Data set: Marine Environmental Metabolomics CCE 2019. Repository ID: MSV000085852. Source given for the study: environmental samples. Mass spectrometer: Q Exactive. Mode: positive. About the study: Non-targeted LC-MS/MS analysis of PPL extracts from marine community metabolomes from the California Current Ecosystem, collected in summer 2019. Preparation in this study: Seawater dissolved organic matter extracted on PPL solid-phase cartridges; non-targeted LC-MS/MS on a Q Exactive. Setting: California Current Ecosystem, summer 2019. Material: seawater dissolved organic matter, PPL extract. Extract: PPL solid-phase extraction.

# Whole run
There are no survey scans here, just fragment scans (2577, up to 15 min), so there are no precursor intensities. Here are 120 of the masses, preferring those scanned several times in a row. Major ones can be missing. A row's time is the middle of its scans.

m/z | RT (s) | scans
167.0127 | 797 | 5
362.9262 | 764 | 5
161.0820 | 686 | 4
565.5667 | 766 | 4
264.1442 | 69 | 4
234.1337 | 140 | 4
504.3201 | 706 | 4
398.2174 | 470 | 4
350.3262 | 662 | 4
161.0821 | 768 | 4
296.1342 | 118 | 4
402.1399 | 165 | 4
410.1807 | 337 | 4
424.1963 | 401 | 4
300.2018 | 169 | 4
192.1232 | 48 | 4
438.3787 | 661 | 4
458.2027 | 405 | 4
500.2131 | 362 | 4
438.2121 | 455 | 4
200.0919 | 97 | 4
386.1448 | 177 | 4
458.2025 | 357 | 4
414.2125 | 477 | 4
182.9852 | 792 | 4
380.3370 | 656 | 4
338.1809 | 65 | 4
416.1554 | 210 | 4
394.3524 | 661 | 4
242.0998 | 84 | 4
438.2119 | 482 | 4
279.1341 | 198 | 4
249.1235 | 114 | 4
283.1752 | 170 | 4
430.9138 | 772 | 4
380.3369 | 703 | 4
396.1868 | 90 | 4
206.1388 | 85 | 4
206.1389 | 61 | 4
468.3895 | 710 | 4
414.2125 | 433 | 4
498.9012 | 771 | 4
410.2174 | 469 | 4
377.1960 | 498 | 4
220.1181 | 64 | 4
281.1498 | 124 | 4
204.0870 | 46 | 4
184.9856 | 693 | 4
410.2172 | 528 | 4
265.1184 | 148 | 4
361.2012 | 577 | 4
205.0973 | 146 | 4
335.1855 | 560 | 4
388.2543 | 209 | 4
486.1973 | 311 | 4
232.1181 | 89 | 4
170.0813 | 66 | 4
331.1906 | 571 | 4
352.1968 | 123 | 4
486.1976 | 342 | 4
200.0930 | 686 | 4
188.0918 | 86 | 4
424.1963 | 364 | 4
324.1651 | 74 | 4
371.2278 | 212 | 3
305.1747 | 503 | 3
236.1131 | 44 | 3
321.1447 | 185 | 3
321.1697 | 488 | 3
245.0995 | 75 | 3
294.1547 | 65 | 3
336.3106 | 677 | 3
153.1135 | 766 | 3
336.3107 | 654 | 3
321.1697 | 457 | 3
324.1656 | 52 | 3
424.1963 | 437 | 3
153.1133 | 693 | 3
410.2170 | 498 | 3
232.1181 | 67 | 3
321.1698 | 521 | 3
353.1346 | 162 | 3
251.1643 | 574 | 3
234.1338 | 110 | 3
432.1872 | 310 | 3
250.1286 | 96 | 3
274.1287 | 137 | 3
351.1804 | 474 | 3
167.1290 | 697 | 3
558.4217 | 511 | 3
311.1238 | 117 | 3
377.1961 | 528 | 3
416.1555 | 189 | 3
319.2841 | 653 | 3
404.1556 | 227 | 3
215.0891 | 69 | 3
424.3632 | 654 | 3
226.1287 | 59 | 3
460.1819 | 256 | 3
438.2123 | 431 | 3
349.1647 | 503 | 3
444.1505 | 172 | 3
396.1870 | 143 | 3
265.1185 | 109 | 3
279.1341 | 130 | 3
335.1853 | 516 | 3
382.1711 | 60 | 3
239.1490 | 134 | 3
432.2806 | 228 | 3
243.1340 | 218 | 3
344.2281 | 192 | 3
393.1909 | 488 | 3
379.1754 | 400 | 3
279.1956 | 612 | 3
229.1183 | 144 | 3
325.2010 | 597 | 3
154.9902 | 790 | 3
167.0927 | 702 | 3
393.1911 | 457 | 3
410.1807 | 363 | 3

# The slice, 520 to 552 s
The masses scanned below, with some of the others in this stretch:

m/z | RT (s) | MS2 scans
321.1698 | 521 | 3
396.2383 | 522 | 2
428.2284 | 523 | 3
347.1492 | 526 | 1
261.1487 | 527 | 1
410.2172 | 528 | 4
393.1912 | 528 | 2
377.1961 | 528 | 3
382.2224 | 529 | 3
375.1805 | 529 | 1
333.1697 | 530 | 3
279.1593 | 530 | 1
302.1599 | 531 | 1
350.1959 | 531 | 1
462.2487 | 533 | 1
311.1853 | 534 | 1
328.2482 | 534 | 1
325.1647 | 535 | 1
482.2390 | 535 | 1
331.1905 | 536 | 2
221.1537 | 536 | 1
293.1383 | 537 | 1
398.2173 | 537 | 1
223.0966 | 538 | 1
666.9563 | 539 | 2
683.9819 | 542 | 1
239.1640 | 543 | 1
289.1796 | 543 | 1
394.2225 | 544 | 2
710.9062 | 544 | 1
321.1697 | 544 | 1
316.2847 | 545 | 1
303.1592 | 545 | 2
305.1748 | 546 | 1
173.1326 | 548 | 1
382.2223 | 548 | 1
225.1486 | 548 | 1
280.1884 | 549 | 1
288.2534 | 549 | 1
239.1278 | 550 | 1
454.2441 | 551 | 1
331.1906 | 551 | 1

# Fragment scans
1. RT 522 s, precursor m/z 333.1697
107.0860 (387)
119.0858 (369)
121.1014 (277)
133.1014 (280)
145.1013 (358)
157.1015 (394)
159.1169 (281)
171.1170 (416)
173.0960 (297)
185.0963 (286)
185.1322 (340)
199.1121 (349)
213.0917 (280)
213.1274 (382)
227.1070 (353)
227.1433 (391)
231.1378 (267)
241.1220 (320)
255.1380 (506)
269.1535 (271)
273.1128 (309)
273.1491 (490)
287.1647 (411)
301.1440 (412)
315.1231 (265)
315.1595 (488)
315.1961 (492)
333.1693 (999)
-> Composition C19H25O5+; not identified further.
Assigned peaks:
  333.1693 = precursor
  315.1595 = C19H23O4+ (loss of H2O)
  301.1440 = C18H21O4+ (loss of CH4O)
  287.1647 = C18H23O3+ (loss of CH2O2)
  273.1491 = C17H21O3+ (loss of C2H4O2)
  273.1128 = C16H17O4+ (loss of C3H8O)
  269.1535 = C18H21O2+ (loss of CH2O2 + H2O)
  255.1380 = C17H19O2+ (loss of C2H6O3)
  231.1378 = C15H19O2+ (loss of C4H6O3)
  227.1433 = C16H19O+ (loss of C3H6O4)
  227.1070 = C15H15O2+ (loss of C4H10O3)
  213.1274 = C15H17O+ (loss of C4H8O4)
  213.0917 = C14H13O2+ (loss of C5H12O3)
  199.1121 = C14H15O+ (loss of C5H10O4)
  185.1322 = C14H17+ (loss of C5H8O5)
  185.0963 = C13H13O+ (loss of C6H12O4)
  173.0960 = C12H13O+ (loss of C7H12O4)
  171.1170 = C13H15+ (loss of C6H10O5)
  159.1169 = C12H15+ (loss of C7H10O5)
  157.1015 = C12H13+ (loss of C7H12O5)
  145.1013 = C11H13+ (loss of C8H12O5)
  133.1014 = C10H13+
  121.1014 = C9H13+
  119.0858 = C9H11+
  107.0860 = C8H11+

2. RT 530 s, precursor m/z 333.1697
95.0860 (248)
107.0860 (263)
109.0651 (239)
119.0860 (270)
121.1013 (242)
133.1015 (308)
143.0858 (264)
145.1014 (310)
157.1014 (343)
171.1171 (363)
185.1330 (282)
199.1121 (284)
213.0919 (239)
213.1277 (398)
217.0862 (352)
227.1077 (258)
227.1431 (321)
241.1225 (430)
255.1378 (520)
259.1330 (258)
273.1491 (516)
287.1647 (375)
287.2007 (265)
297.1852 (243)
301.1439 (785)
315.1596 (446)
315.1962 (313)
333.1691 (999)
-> Composition C19H25O5+; not identified further.
Assigned peaks:
  333.1691 = precursor
  315.1596 = C19H23O4+ (loss of H2O)
  301.1439 = C18H21O4+ (loss of CH4O)
  287.1647 = C18H23O3+ (loss of CH2O2)
  273.1491 = C17H21O3+ (loss of C2H4O2)
  259.1330 = C16H19O3+ (loss of C3H6O2)
  255.1378 = C17H19O2+ (loss of C2H6O3)
  241.1225 = C16H17O2+ (loss of C3H8O3)
  227.1431 = C16H19O+ (loss of C3H6O4)
  227.1077 = C15H15O2+ (loss of C4H10O3)
  217.0862 = C13H13O3+ (loss of C6H12O2)
  213.1277 = C15H17O+ (loss of C4H8O4)
  213.0919 = C14H13O2+ (loss of C5H12O3)
  199.1121 = C14H15O+ (loss of C5H10O4)
  185.1330 = C14H17+ (loss of C5H8O5)
  171.1171 = C13H15+ (loss of C6H10O5)
  157.1014 = C12H13+ (loss of C7H12O5)
  145.1014 = C11H13+ (loss of C8H12O5)
  143.0858 = C11H11+ (loss of C8H14O5)
  133.1015 = C10H13+
  121.1013 = C9H13+
  119.0860 = C9H11+
  109.0651 = C7H9O+
  107.0860 = C8H11+
  95.0860 = C7H11+

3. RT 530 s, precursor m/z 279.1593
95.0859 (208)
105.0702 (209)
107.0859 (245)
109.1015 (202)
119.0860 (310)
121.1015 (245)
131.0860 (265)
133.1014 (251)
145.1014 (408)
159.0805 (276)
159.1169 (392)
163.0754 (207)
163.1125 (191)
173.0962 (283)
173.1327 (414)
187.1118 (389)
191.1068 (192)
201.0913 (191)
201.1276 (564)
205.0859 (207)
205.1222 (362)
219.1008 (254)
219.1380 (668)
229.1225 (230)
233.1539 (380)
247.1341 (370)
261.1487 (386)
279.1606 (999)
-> Composition C16H23O4+; not identified further.
Assigned peaks:
  279.1606 = precursor
  261.1487 = C16H21O3+ (loss of H2O)
  247.1341 = C15H19O3+ (loss of CH4O)
  233.1539 = C15H21O2+ (loss of CH2O2)
  229.1225 = C15H17O2+
  219.1380 = C14H19O2+ (loss of C2H4O2)
  205.1222 = C13H17O2+ (loss of C3H6O2)
  205.0859 = C12H13O3+ (loss of C4H10O)
  201.1276 = C14H17O+ (loss of C2H6O3)
  201.0913 = C13H13O2+
  191.1068 = C12H15O2+ (loss of C4H8O2)
  187.1118 = C13H15O+ (loss of C3H8O3)
  173.1327 = C13H17+ (loss of C3H6O4)
  173.0962 = C12H13O+ (loss of C4H10O3)
  163.1125 = C11H15O+ (loss of C5H8O3)
  163.0754 = C10H11O2+ (loss of C6H12O2)
  159.1169 = C12H15+ (loss of C4H8O4)
  159.0805 = C11H11O+ (loss of C5H12O3)
  145.1014 = C11H13+ (loss of C5H10O4)
  133.1014 = C10H13+ (loss of C6H10O4)
  131.0860 = C10H11+ (loss of C6H12O4)
  121.1015 = C9H13+ (loss of C7H10O4)
  119.0860 = C9H11+ (loss of C7H12O4)
  109.1015 = C8H13+ (loss of C8H10O4)
  107.0859 = C8H11+ (loss of C8H12O4)
  105.0702 = C8H9+ (loss of C8H14O4)
  95.0859 = C7H11+ (loss of C9H12O4)

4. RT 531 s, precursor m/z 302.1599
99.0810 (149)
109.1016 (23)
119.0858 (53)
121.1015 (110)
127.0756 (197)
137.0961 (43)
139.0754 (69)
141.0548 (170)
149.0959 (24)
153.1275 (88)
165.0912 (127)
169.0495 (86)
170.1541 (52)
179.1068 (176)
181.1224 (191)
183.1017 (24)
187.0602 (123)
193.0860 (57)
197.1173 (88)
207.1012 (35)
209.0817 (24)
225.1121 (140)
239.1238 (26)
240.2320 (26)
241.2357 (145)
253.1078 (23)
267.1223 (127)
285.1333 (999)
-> Ion C14H24NO6+, likely [M+NH4]+ of C14H20O6; structure open.
Assigned peaks:
  285.1333 = C14H21O6+ (loss of NH3)
  225.1121 = C12H17O4+ (loss of C2H7NO2)
  197.1173 = C11H17O3+ (loss of C3H7NO3)
  193.0860 = C11H13O3+
  187.0602 = C8H11O5+ (loss of C6H13NO)
  181.1224 = C11H17O2+ (loss of C3H7NO4)
  179.1068 = C11H15O2+ (loss of C3H9NO4)
  170.1541 = C10H20NO+ (loss of C4H4O5)
  169.0495 = C8H9O4+ (loss of C6H15NO2)
  165.0912 = C10H13O2+ (loss of C4H11NO4)
  153.1275 = C10H17O+ (loss of C4H7NO5)
  141.0548 = C7H9O3+ (loss of C7H15NO3)
  139.0754 = C8H11O2+ (loss of C6H13NO4)
  137.0961 = C9H13O+ (loss of C5H11NO5)
  127.0756 = C7H11O2+ (loss of C7H13NO4)
  121.1015 = C9H13+ (loss of C5H11NO6)
  119.0858 = C9H11+ (loss of C5H13NO6)
  99.0810 = C6H11O+

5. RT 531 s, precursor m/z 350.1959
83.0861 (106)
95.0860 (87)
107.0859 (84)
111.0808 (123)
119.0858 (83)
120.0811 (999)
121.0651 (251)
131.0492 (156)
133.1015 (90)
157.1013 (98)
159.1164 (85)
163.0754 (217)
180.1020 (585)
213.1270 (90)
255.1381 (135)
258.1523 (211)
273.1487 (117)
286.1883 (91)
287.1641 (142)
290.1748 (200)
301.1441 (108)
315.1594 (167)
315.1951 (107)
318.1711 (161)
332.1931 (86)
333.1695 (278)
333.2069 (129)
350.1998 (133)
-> Composition C19H28NO5+; not identified further.
Assigned peaks:
  350.1998 = precursor
  333.1695 = C19H25O5+ (loss of NH3)
  318.1711 = C18H24NO4+ (loss of CH4O)
  315.1594 = C19H23O4+ (loss of H2O + NH3)
  301.1441 = C18H21O4+
  290.1748 = C17H24NO3+ (loss of C2H4O2)
  287.1641 = C18H23O3+ (loss of CH5NO2)
  273.1487 = C17H21O3+ (loss of C2H7NO2)
  255.1381 = C17H19O2+
  180.1020 = C10H14NO2+ (loss of C9H14O3)
  163.0754 = C10H11O2+ (loss of C9H17NO3)
  159.1164 = C12H15+ (loss of C7H13NO5)
  157.1013 = C12H13+ (loss of C7H15NO5)
  133.1015 = C10H13+
  131.0492 = C9H7O+
  121.0651 = C8H9O+
  120.0811 = C8H10N+
  119.0858 = C9H11+
  111.0808 = C7H11O+
  107.0859 = C8H11+
  95.0860 = C7H11+
  83.0861 = C6H11+

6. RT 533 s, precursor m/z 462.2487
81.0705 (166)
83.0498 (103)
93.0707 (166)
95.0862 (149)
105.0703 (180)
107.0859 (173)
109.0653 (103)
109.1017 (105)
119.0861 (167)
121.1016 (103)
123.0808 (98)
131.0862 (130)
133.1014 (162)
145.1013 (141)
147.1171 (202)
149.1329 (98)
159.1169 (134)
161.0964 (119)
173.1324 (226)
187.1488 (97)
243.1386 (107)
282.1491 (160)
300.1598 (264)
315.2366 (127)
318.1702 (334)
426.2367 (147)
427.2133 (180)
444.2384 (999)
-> Composition C25H36NO7+; not identified further.
Assigned peaks:
  444.2384 = C25H34NO6+ (loss of H2O)
  427.2133 = C25H31O6+ (loss of H2O + NH3)
  318.1702 = C18H24NO4+ (loss of C7H12O3)
  300.1598 = C18H22NO3+ (loss of C7H14O4)
  282.1491 = C18H20NO2+ (loss of C7H16O5)
  243.1386 = C16H19O2+
  187.1488 = C14H19+
  173.1324 = C13H17+
  161.0964 = C11H13O+
  159.1169 = C12H15+
  149.1329 = C11H17+
  147.1171 = C11H15+
  145.1013 = C11H13+
  133.1014 = C10H13+
  131.0862 = C10H11+
  123.0808 = C8H11O+
  121.1016 = C9H13+
  119.0861 = C9H11+
  109.1017 = C8H13+
  109.0653 = C7H9O+
  107.0859 = C8H11+
  105.0703 = C8H9+
  95.0862 = C7H11+
  93.0707 = C7H9+
  83.0498 = C5H7O+
  81.0705 = C6H9+

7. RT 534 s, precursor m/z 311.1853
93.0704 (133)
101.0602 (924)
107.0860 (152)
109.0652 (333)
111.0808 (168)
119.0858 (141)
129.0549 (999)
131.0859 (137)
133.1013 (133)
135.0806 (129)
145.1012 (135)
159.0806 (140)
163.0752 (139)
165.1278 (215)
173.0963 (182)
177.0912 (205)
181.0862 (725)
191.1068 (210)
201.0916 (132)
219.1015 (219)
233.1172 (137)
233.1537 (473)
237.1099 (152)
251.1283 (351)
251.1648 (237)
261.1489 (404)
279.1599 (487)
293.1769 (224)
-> Composition C17H27O5+; not identified further.
Assigned peaks:
  279.1599 = C16H23O4+ (loss of CH4O)
  261.1489 = C16H21O3+
  251.1648 = C15H23O3+ (loss of C2H4O2)
  251.1283 = C14H19O4+ (loss of C3H8O)
  233.1537 = C15H21O2+ (loss of C2H6O3)
  233.1172 = C14H17O3+
  191.1068 = C12H15O2+ (loss of C5H12O3)
  181.0862 = C10H13O3+ (loss of C7H14O2)
  177.0912 = C11H13O2+ (loss of C6H14O3)
  165.1278 = C11H17O+ (loss of C6H10O4)
  163.0752 = C10H11O2+ (loss of C7H16O3)
  159.0806 = C11H11O+
  145.1012 = C11H13+ (loss of C6H14O5)
  135.0806 = C9H11O+ (loss of C8H16O4)
  133.1013 = C10H13+ (loss of C7H14O5)
  131.0859 = C10H11+ (loss of C7H16O5)
  129.0549 = C6H9O3+ (loss of C11H18O2)
  119.0858 = C9H11+ (loss of C8H16O5)
  111.0808 = C7H11O+
  109.0652 = C7H9O+
  107.0860 = C8H11+
  101.0602 = C5H9O2+
  93.0704 = C7H9+

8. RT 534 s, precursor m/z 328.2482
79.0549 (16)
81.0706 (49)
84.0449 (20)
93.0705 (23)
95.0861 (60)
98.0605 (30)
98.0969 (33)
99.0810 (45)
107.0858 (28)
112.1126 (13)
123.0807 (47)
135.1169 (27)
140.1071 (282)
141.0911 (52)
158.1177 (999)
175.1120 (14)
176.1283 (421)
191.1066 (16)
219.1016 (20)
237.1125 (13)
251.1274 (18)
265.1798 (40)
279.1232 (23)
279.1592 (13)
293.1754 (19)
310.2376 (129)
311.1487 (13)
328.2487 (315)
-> [M+H]+ of C18H33NO4; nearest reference CC(C)CC1NC(=O)CCCCCCCC(C)OC(=O)CC1O, or a close isomer.
Assigned peaks:
  328.2487 = precursor
  310.2376 = C18H32NO3+ (loss of H2O)
  176.1283 = C8H18NO3+ (loss of C10H16O)
  158.1177 = C8H16NO2+ (loss of C10H18O2)
  140.1071 = C8H14NO+ (loss of C10H20O3)
  135.1169 = C10H15+ (loss of C8H19NO4)
  123.0807 = C8H11O+
  112.1126 = C7H14N+
  107.0858 = C8H11+

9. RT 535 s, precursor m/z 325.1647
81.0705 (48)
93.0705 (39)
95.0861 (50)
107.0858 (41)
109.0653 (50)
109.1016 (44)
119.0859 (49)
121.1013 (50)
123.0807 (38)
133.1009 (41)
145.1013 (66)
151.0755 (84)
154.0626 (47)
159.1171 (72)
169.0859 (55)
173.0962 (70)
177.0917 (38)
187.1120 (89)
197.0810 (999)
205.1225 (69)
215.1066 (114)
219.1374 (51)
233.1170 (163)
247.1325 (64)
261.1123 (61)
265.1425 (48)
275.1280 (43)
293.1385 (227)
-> Ion C17H25O6+, likely [M+H]+ of C17H24O6; structure open.
Assigned peaks:
  293.1385 = C16H21O5+ (loss of CH4O)
  275.1280 = C16H19O4+
  261.1123 = C15H17O4+
  233.1170 = C14H17O3+ (loss of C3H8O3)
  215.1066 = C14H15O2+
  205.1225 = C13H17O2+ (loss of C4H8O4)
  197.0810 = C10H13O4+ (loss of C7H12O2)
  187.1120 = C13H15O+ (loss of C4H10O5)
  173.0962 = C12H13O+ (loss of C5H12O5)
  169.0859 = C9H13O3+ (loss of C8H12O3)
  159.1171 = C12H15+ (loss of C5H10O6)
  151.0755 = C9H11O2+ (loss of C8H14O4)
  145.1013 = C11H13+ (loss of C6H12O6)
  133.1009 = C10H13+ (loss of C7H12O6)
  121.1013 = C9H13+
  119.0859 = C9H11+
  109.1016 = C8H13+
  109.0653 = C7H9O+
  107.0858 = C8H11+
  95.0861 = C7H11+
  81.0705 = C6H9+

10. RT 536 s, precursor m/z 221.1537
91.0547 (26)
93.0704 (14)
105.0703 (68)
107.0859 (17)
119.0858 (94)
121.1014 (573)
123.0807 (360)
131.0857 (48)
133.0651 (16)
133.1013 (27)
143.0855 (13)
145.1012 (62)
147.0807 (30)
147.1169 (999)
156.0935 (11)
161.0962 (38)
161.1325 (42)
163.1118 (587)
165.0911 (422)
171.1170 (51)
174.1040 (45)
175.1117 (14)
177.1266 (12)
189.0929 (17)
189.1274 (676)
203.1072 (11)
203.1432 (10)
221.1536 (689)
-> Composition C14H21O2+; not identified further.
Assigned peaks:
  221.1536 = precursor
  189.1274 = C13H17O+ (loss of CH4O)
  171.1170 = C13H15+
  165.0911 = C10H13O2+ (loss of C4H8)
  163.1118 = C11H15O+ (loss of C3H6O)
  161.1325 = C12H17+ (loss of C2H4O2)
  147.1169 = C11H15+ (loss of C3H6O2)
  145.1012 = C11H13+ (loss of C3H8O2)
  131.0857 = C10H11+ (loss of C4H10O2)
  123.0807 = C8H11O+ (loss of C6H10O)
  121.1014 = C9H13+ (loss of C5H8O2)
  119.0858 = C9H11+ (loss of C5H10O2)
  105.0703 = C8H9+ (loss of C6H12O2)

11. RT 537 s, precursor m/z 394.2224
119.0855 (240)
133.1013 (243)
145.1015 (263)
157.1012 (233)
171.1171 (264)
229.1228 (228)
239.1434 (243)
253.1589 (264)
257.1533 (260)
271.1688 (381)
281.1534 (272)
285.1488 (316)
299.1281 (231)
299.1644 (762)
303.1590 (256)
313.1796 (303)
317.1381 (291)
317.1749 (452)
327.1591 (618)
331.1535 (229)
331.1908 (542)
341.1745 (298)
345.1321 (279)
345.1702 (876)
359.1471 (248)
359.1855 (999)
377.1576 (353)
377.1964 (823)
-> Ion C21H32NO6+, likely [M+NH4]+ of C21H28O6; structure open.
Assigned peaks:
  377.1964 = C21H29O6+ (loss of NH3)
  359.1855 = C21H27O5+ (loss of H2O + NH3)
  345.1702 = C20H25O5+
  341.1745 = C21H25O4+ (loss of 2 H2O + NH3)
  331.1908 = C20H27O4+ (loss of CH5NO2)
  327.1591 = C20H23O4+
  317.1749 = C19H25O4+ (loss of C2H7NO2)
  317.1381 = C18H21O5+
  313.1796 = C20H25O3+
  303.1590 = C18H23O4+ (loss of C3H9NO2)
  299.1644 = C19H23O3+
  299.1281 = C18H19O4+
  285.1488 = C18H21O3+
  281.1534 = C19H21O2+
  253.1589 = C18H21O+
  229.1228 = C15H17O2+ (loss of C6H15NO4)
  171.1171 = C13H15+
  157.1012 = C12H13+
  145.1015 = C11H13+
  133.1013 = C10H13+
  119.0855 = C9H11+

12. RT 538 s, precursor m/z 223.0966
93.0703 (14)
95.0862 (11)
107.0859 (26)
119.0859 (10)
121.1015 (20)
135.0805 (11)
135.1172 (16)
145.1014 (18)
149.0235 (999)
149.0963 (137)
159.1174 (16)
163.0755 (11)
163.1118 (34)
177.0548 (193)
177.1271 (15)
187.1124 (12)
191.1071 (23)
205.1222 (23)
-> Composition C12H15O4+; not identified further.
Assigned peaks:
  177.0548 = C10H9O3+ (loss of C2H6O)
  149.0963 = C10H13O+ (loss of C2H2O3)
  149.0235 = C8H5O3+ (loss of C4H10O)

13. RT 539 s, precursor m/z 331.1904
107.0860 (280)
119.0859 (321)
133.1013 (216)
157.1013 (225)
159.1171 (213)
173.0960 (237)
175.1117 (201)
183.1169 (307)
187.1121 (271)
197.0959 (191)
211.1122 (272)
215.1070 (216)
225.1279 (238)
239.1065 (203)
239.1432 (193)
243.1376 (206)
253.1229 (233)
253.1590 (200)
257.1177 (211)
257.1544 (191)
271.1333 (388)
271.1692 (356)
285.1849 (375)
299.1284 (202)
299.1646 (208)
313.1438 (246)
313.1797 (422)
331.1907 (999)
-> Composition C20H27O4+; not identified further.
Assigned peaks:
  331.1907 = precursor
  313.1797 = C20H25O3+ (loss of H2O)
  299.1646 = C19H23O3+ (loss of CH4O)
  285.1849 = C19H25O2+ (loss of CH2O2)
  271.1692 = C18H23O2+ (loss of C2H4O2)
  271.1333 = C17H19O3+ (loss of C3H8O)
  257.1544 = C17H21O2+ (loss of C3H6O2)
  257.1177 = C16H17O3+ (loss of C4H10O)
  253.1590 = C18H21O+ (loss of C2H6O3)
  253.1229 = C17H17O2+
  239.1432 = C17H19O+ (loss of C3H8O3)
  225.1279 = C16H17O+ (loss of C4H10O3)
  215.1070 = C14H15O2+ (loss of C6H12O2)
  211.1122 = C15H15O+ (loss of C5H12O3)
  197.0959 = C14H13O+ (loss of C6H14O3)
  187.1121 = C13H15O+ (loss of C7H12O3)
  183.1169 = C14H15+ (loss of C6H12O4)
  175.1117 = C12H15O+ (loss of C8H12O3)
  173.0960 = C12H13O+ (loss of C8H14O3)
  159.1171 = C12H15+ (loss of C8H12O4)
  157.1013 = C12H13+ (loss of C8H14O4)
  133.1013 = C10H13+ (loss of C10H14O4)
  119.0859 = C9H11+
  107.0860 = C8H11+

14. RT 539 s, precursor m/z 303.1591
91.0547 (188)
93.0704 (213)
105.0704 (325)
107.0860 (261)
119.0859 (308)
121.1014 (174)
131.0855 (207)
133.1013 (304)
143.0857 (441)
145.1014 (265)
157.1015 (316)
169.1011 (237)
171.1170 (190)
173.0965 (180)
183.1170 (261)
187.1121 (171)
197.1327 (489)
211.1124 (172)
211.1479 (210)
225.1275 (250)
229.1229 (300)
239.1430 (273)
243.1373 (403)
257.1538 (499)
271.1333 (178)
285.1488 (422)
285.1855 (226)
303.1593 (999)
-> Composition C18H23O4+; not identified further.
Assigned peaks:
  303.1593 = precursor
  285.1488 = C18H21O3+ (loss of H2O)
  271.1333 = C17H19O3+ (loss of CH4O)
  257.1538 = C17H21O2+ (loss of CH2O2)
  239.1430 = C17H19O+ (loss of CH2O2 + H2O)
  229.1229 = C15H17O2+ (loss of C3H6O2)
  225.1275 = C16H17O+ (loss of C2H6O3)
  211.1479 = C16H19+ (loss of C2H4O4)
  211.1124 = C15H15O+ (loss of C3H8O3)
  197.1327 = C15H17+ (loss of C3H6O4)
  187.1121 = C13H15O+ (loss of C5H8O3)
  183.1170 = C14H15+ (loss of C4H8O4)
  173.0965 = C12H13O+ (loss of C6H10O3)
  171.1170 = C13H15+ (loss of C5H8O4)
  169.1011 = C13H13+ (loss of C5H10O4)
  157.1015 = C12H13+ (loss of C6H10O4)
  145.1014 = C11H13+ (loss of C7H10O4)
  143.0857 = C11H11+ (loss of C7H12O4)
  133.1013 = C10H13+ (loss of C8H10O4)
  131.0855 = C10H11+ (loss of C8H12O4)
  121.1014 = C9H13+ (loss of C9H10O4)
  119.0859 = C9H11+ (loss of C9H12O4)
  107.0860 = C8H11+ (loss of C10H12O4)
  105.0704 = C8H9+ (loss of C10H14O4)
  93.0704 = C7H9+
  91.0547 = C7H7+

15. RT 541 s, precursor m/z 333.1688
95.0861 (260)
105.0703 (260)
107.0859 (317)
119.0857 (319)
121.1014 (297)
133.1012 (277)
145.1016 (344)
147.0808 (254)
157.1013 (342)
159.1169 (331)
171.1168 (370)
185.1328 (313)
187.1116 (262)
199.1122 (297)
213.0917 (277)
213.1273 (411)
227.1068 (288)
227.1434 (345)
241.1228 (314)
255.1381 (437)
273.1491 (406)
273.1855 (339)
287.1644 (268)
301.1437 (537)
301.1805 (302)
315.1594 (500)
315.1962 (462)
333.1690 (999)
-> Composition C19H25O5+; not identified further.
Assigned peaks:
  333.1690 = precursor
  315.1594 = C19H23O4+ (loss of H2O)
  301.1437 = C18H21O4+ (loss of CH4O)
  287.1644 = C18H23O3+ (loss of CH2O2)
  273.1491 = C17H21O3+ (loss of C2H4O2)
  255.1381 = C17H19O2+ (loss of C2H6O3)
  241.1228 = C16H17O2+ (loss of C3H8O3)
  227.1434 = C16H19O+ (loss of C3H6O4)
  227.1068 = C15H15O2+ (loss of C4H10O3)
  213.1273 = C15H17O+ (loss of C4H8O4)
  213.0917 = C14H13O2+ (loss of C5H12O3)
  199.1122 = C14H15O+ (loss of C5H10O4)
  187.1116 = C13H15O+ (loss of C6H10O4)
  185.1328 = C14H17+ (loss of C5H8O5)
  171.1168 = C13H15+ (loss of C6H10O5)
  159.1169 = C12H15+ (loss of C7H10O5)
  157.1013 = C12H13+ (loss of C7H12O5)
  147.0808 = C10H11O+ (loss of C9H14O4)
  145.1016 = C11H13+ (loss of C8H12O5)
  133.1012 = C10H13+
  121.1014 = C9H13+
  119.0857 = C9H11+
  107.0859 = C8H11+
  105.0703 = C8H9+
  95.0861 = C7H11+

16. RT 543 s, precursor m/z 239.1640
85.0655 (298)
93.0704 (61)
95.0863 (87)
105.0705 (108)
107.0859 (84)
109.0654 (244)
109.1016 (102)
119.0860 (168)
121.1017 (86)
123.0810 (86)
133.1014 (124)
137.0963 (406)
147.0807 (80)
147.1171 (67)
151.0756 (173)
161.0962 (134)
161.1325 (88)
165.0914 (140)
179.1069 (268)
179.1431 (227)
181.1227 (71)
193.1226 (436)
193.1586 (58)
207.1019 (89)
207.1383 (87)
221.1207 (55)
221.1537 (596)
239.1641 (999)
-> Ion C14H23O3+, likely [M+H]+ of C14H22O3; structure open.
Assigned peaks:
  239.1641 = precursor
  221.1537 = C14H21O2+ (loss of H2O)
  207.1383 = C13H19O2+ (loss of CH4O)
  193.1586 = C13H21O+ (loss of CH2O2)
  193.1226 = C12H17O2+ (loss of C2H6O)
  181.1227 = C11H17O2+ (loss of C3H6O)
  179.1431 = C12H19O+ (loss of C2H4O2)
  179.1069 = C11H15O2+ (loss of C3H8O)
  165.0914 = C10H13O2+ (loss of C4H10O)
  161.1325 = C12H17+ (loss of C2H6O3)
  161.0962 = C11H13O+
  151.0756 = C9H11O2+ (loss of C5H12O)
  147.1171 = C11H15+ (loss of C3H8O3)
  137.0963 = C9H13O+ (loss of C5H10O2)
  133.1014 = C10H13+ (loss of C4H10O3)
  123.0810 = C8H11O+ (loss of C6H12O2)
  121.1017 = C9H13+ (loss of C5H10O3)
  119.0860 = C9H11+ (loss of C5H12O3)
  109.1016 = C8H13+ (loss of C6H10O3)
  109.0654 = C7H9O+ (loss of C7H14O2)
  107.0859 = C8H11+ (loss of C6H12O3)
  105.0705 = C8H9+ (loss of C6H14O3)
  95.0863 = C7H11+ (loss of C7H12O3)
  93.0704 = C7H9+ (loss of C7H14O3)
  85.0655 = C5H9O+ (loss of C9H14O2)

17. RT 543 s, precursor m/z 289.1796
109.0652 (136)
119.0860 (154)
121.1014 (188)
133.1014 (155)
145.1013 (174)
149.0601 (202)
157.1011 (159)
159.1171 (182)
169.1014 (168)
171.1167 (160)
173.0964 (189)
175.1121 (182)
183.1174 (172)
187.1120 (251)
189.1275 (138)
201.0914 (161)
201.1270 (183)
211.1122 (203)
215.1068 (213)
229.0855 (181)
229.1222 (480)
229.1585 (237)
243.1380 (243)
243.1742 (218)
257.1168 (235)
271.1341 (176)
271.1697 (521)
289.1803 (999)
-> Composition C18H25O3+; not identified further.
Assigned peaks:
  289.1803 = precursor
  271.1697 = C18H23O2+ (loss of H2O)
  243.1742 = C17H23O+ (loss of CH2O2)
  243.1380 = C16H19O2+ (loss of C2H6O)
  229.1585 = C16H21O+ (loss of C2H4O2)
  229.1222 = C15H17O2+ (loss of C3H8O)
  215.1068 = C14H15O2+ (loss of C4H10O)
  211.1122 = C15H15O+
  201.0914 = C13H13O2+ (loss of C5H12O)
  189.1275 = C13H17O+ (loss of C5H8O2)
  187.1120 = C13H15O+ (loss of C5H10O2)
  183.1174 = C14H15+ (loss of C4H10O3)
  175.1121 = C12H15O+ (loss of C6H10O2)
  173.0964 = C12H13O+ (loss of C6H12O2)
  171.1167 = C13H15+ (loss of C5H10O3)
  169.1014 = C13H13+ (loss of C5H12O3)
  159.1171 = C12H15+ (loss of C6H10O3)
  157.1011 = C12H13+ (loss of C6H12O3)
  149.0601 = C9H9O2+ (loss of C9H16O)
  145.1013 = C11H13+ (loss of C7H12O3)
  133.1014 = C10H13+ (loss of C8H12O3)
  121.1014 = C9H13+ (loss of C9H12O3)
  119.0860 = C9H11+ (loss of C9H14O3)
  109.0652 = C7H9O+ (loss of C11H16O2)

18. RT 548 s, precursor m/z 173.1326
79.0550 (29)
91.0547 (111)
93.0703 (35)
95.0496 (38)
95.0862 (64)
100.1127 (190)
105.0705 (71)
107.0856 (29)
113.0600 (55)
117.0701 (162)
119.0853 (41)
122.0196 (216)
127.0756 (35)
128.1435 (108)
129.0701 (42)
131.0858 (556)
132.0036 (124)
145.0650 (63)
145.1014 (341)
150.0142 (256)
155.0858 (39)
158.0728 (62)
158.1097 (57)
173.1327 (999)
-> Composition C13H17+; not identified further.
Assigned peaks:
  173.1327 = precursor
  158.1097 = C12H14+•
  145.1014 = C11H13+ (loss of C2H4)
  131.0858 = C10H11+ (loss of C3H6)
  129.0701 = C10H9+ (loss of C3H8)
  119.0853 = C9H11+ (loss of C4H6)
  117.0701 = C9H9+ (loss of C4H8)
  107.0856 = C8H11+ (loss of C5H6)
  105.0705 = C8H9+ (loss of C5H8)
  95.0862 = C7H11+ (loss of C6H6)
  93.0703 = C7H9+ (loss of C6H8)
  91.0547 = C7H7+ (loss of C6H10)
  79.0550 = C6H7+ (loss of C7H10)
Chance of each structure for C13H18O [M+H-H2O]+:
  1,4,4-trimethyl-2,3-dihydronaphthalen-1-ol, CC1(C)CCC(C)(O)c2ccccc21 0.08
  2-(5,6,7,8-tetrahydronaphthalen-2-yl)propan-2-ol, CC(C)(O)c1ccc2c(c1)CCCC2 0.04
  2-(5,6,7,8-tetrahydronaphthalen-1-yl)propan-2-ol, CC(C)(O)c1cccc2c1CCCC2 0.03
  none of these 0.85

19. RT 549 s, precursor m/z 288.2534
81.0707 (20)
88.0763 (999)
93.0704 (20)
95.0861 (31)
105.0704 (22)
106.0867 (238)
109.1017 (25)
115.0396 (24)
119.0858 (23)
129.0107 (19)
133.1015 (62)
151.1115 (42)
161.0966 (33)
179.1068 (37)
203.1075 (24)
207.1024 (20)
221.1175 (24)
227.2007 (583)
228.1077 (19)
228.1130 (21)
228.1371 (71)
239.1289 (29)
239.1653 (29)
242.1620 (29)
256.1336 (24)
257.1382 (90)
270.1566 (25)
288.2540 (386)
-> Ion C16H34NO3+, likely [M+H]+ of C16H33NO3; structure open. Class: Fatty Acyls.
Assigned peaks:
  288.2540 = precursor
  227.2007 = C14H27O2+ (loss of C2H7NO)
  151.1115 = C10H15O+
  133.1015 = C10H13+
  106.0867 = C4H12NO2+ (loss of C12H22O)
  88.0763 = C4H10NO+

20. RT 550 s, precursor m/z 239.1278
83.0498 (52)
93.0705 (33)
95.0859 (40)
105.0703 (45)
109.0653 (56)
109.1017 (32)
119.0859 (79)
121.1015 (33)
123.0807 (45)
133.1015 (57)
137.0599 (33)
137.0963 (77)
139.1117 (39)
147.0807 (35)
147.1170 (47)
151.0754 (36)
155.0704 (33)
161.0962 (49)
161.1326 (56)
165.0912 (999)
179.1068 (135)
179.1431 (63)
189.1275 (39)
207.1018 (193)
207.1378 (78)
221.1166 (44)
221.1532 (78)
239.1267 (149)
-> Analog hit: Methyl jasmonate | CCC=CCC1C(=O)CCC1CC(=O)OC | [M+H]+ | delta +13.9793 | +O -H2. That gives C13H18O4 ([M+H]+). The link is tentative.
Assigned peaks:
  239.1267 = precursor
  207.1018 = C12H15O3+ (loss of CH4O)
  179.1068 = C11H15O2+ (loss of C2H4O2)
  165.0912 = C10H13O2+ (loss of C3H6O2)
  161.1326 = C12H17+ (loss of CH2O4)
  161.0962 = C11H13O+ (loss of C2H6O3)
  151.0754 = C9H11O2+ (loss of C4H8O2)
  147.1170 = C11H15+ (loss of C2H4O4)
  147.0807 = C10H11O+ (loss of C3H8O3)
  137.0963 = C9H13O+ (loss of C4H6O3)
  137.0599 = C8H9O2+ (loss of C5H10O2)
  133.1015 = C10H13+ (loss of C3H6O4)
  123.0807 = C8H11O+ (loss of C5H8O3)
  121.1015 = C9H13+ (loss of C4H6O4)
  119.0859 = C9H11+ (loss of C4H8O4)
  109.1017 = C8H13+ (loss of C5H6O4)
  109.0653 = C7H9O+ (loss of C6H10O3)
  105.0703 = C8H9+ (loss of C5H10O4)
  95.0859 = C7H11+ (loss of C6H8O4)
  93.0705 = C7H9+ (loss of C6H10O4)
  83.0498 = C5H7O+ (loss of C8H12O3)

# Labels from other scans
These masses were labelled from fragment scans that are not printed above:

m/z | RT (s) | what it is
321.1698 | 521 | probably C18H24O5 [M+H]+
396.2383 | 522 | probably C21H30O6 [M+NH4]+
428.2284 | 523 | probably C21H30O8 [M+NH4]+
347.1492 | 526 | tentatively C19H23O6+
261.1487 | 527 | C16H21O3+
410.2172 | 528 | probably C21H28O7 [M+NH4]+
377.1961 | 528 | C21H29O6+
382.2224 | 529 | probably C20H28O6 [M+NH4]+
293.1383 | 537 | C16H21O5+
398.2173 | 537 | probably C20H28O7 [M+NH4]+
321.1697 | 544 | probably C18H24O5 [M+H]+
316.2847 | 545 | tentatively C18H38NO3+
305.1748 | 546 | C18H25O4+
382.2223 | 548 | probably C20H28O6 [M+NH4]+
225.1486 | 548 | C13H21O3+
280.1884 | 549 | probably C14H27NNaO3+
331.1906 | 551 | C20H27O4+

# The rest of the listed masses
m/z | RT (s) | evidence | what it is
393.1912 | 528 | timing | probably [M+H]+ of the molecule that gives 410.2172 (C21H28O7)
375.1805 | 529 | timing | probably [M+H-H2O]+ of the molecule that gives 410.2172 (C21H28O7)
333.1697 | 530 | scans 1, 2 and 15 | C19H25O5+
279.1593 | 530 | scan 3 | C16H23O4+
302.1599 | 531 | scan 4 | probably C14H20O6 [M+NH4]+
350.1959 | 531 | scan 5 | C19H28NO5+
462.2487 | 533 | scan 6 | C25H36NO7+
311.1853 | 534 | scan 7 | C17H27O5+
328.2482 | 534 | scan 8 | tentatively CC(C)CC1NC(=O)CCCCCCCC(C)OC(=O)CC1O or an isomer, C18H33NO4 [M+H]+
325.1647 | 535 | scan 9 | probably C17H24O6 [M+H]+
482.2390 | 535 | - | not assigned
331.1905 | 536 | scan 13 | C20H27O4+
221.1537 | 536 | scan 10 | C14H21O2+
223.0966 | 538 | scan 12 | C12H15O4+
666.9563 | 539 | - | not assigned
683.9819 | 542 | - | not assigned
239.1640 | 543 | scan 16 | probably C14H22O3 [M+H]+
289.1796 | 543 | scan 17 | C18H25O3+
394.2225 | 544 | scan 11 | probably C21H28O6 [M+NH4]+
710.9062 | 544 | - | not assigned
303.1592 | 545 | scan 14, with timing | probably [M+H-H2O]+ of the molecule that gives 321.1697 (C18H24O5)
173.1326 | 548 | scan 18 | C13H17+
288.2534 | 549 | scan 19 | probably C16H33NO3 [M+H]+
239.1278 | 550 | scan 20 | probably C13H18O4 [M+H]+
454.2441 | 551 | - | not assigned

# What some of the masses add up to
- At 528 s, 3 masses probably come from one molecule, C21H28O7: 410.2172 [M+NH4]+, 393.1912 [M+H]+ and 375.1805 [M+H-H2O]+.
- At 544 s, 2 masses probably come from one molecule, C18H24O5: 321.1697 [M+H]+ and 303.1592 [M+H-H2O]+.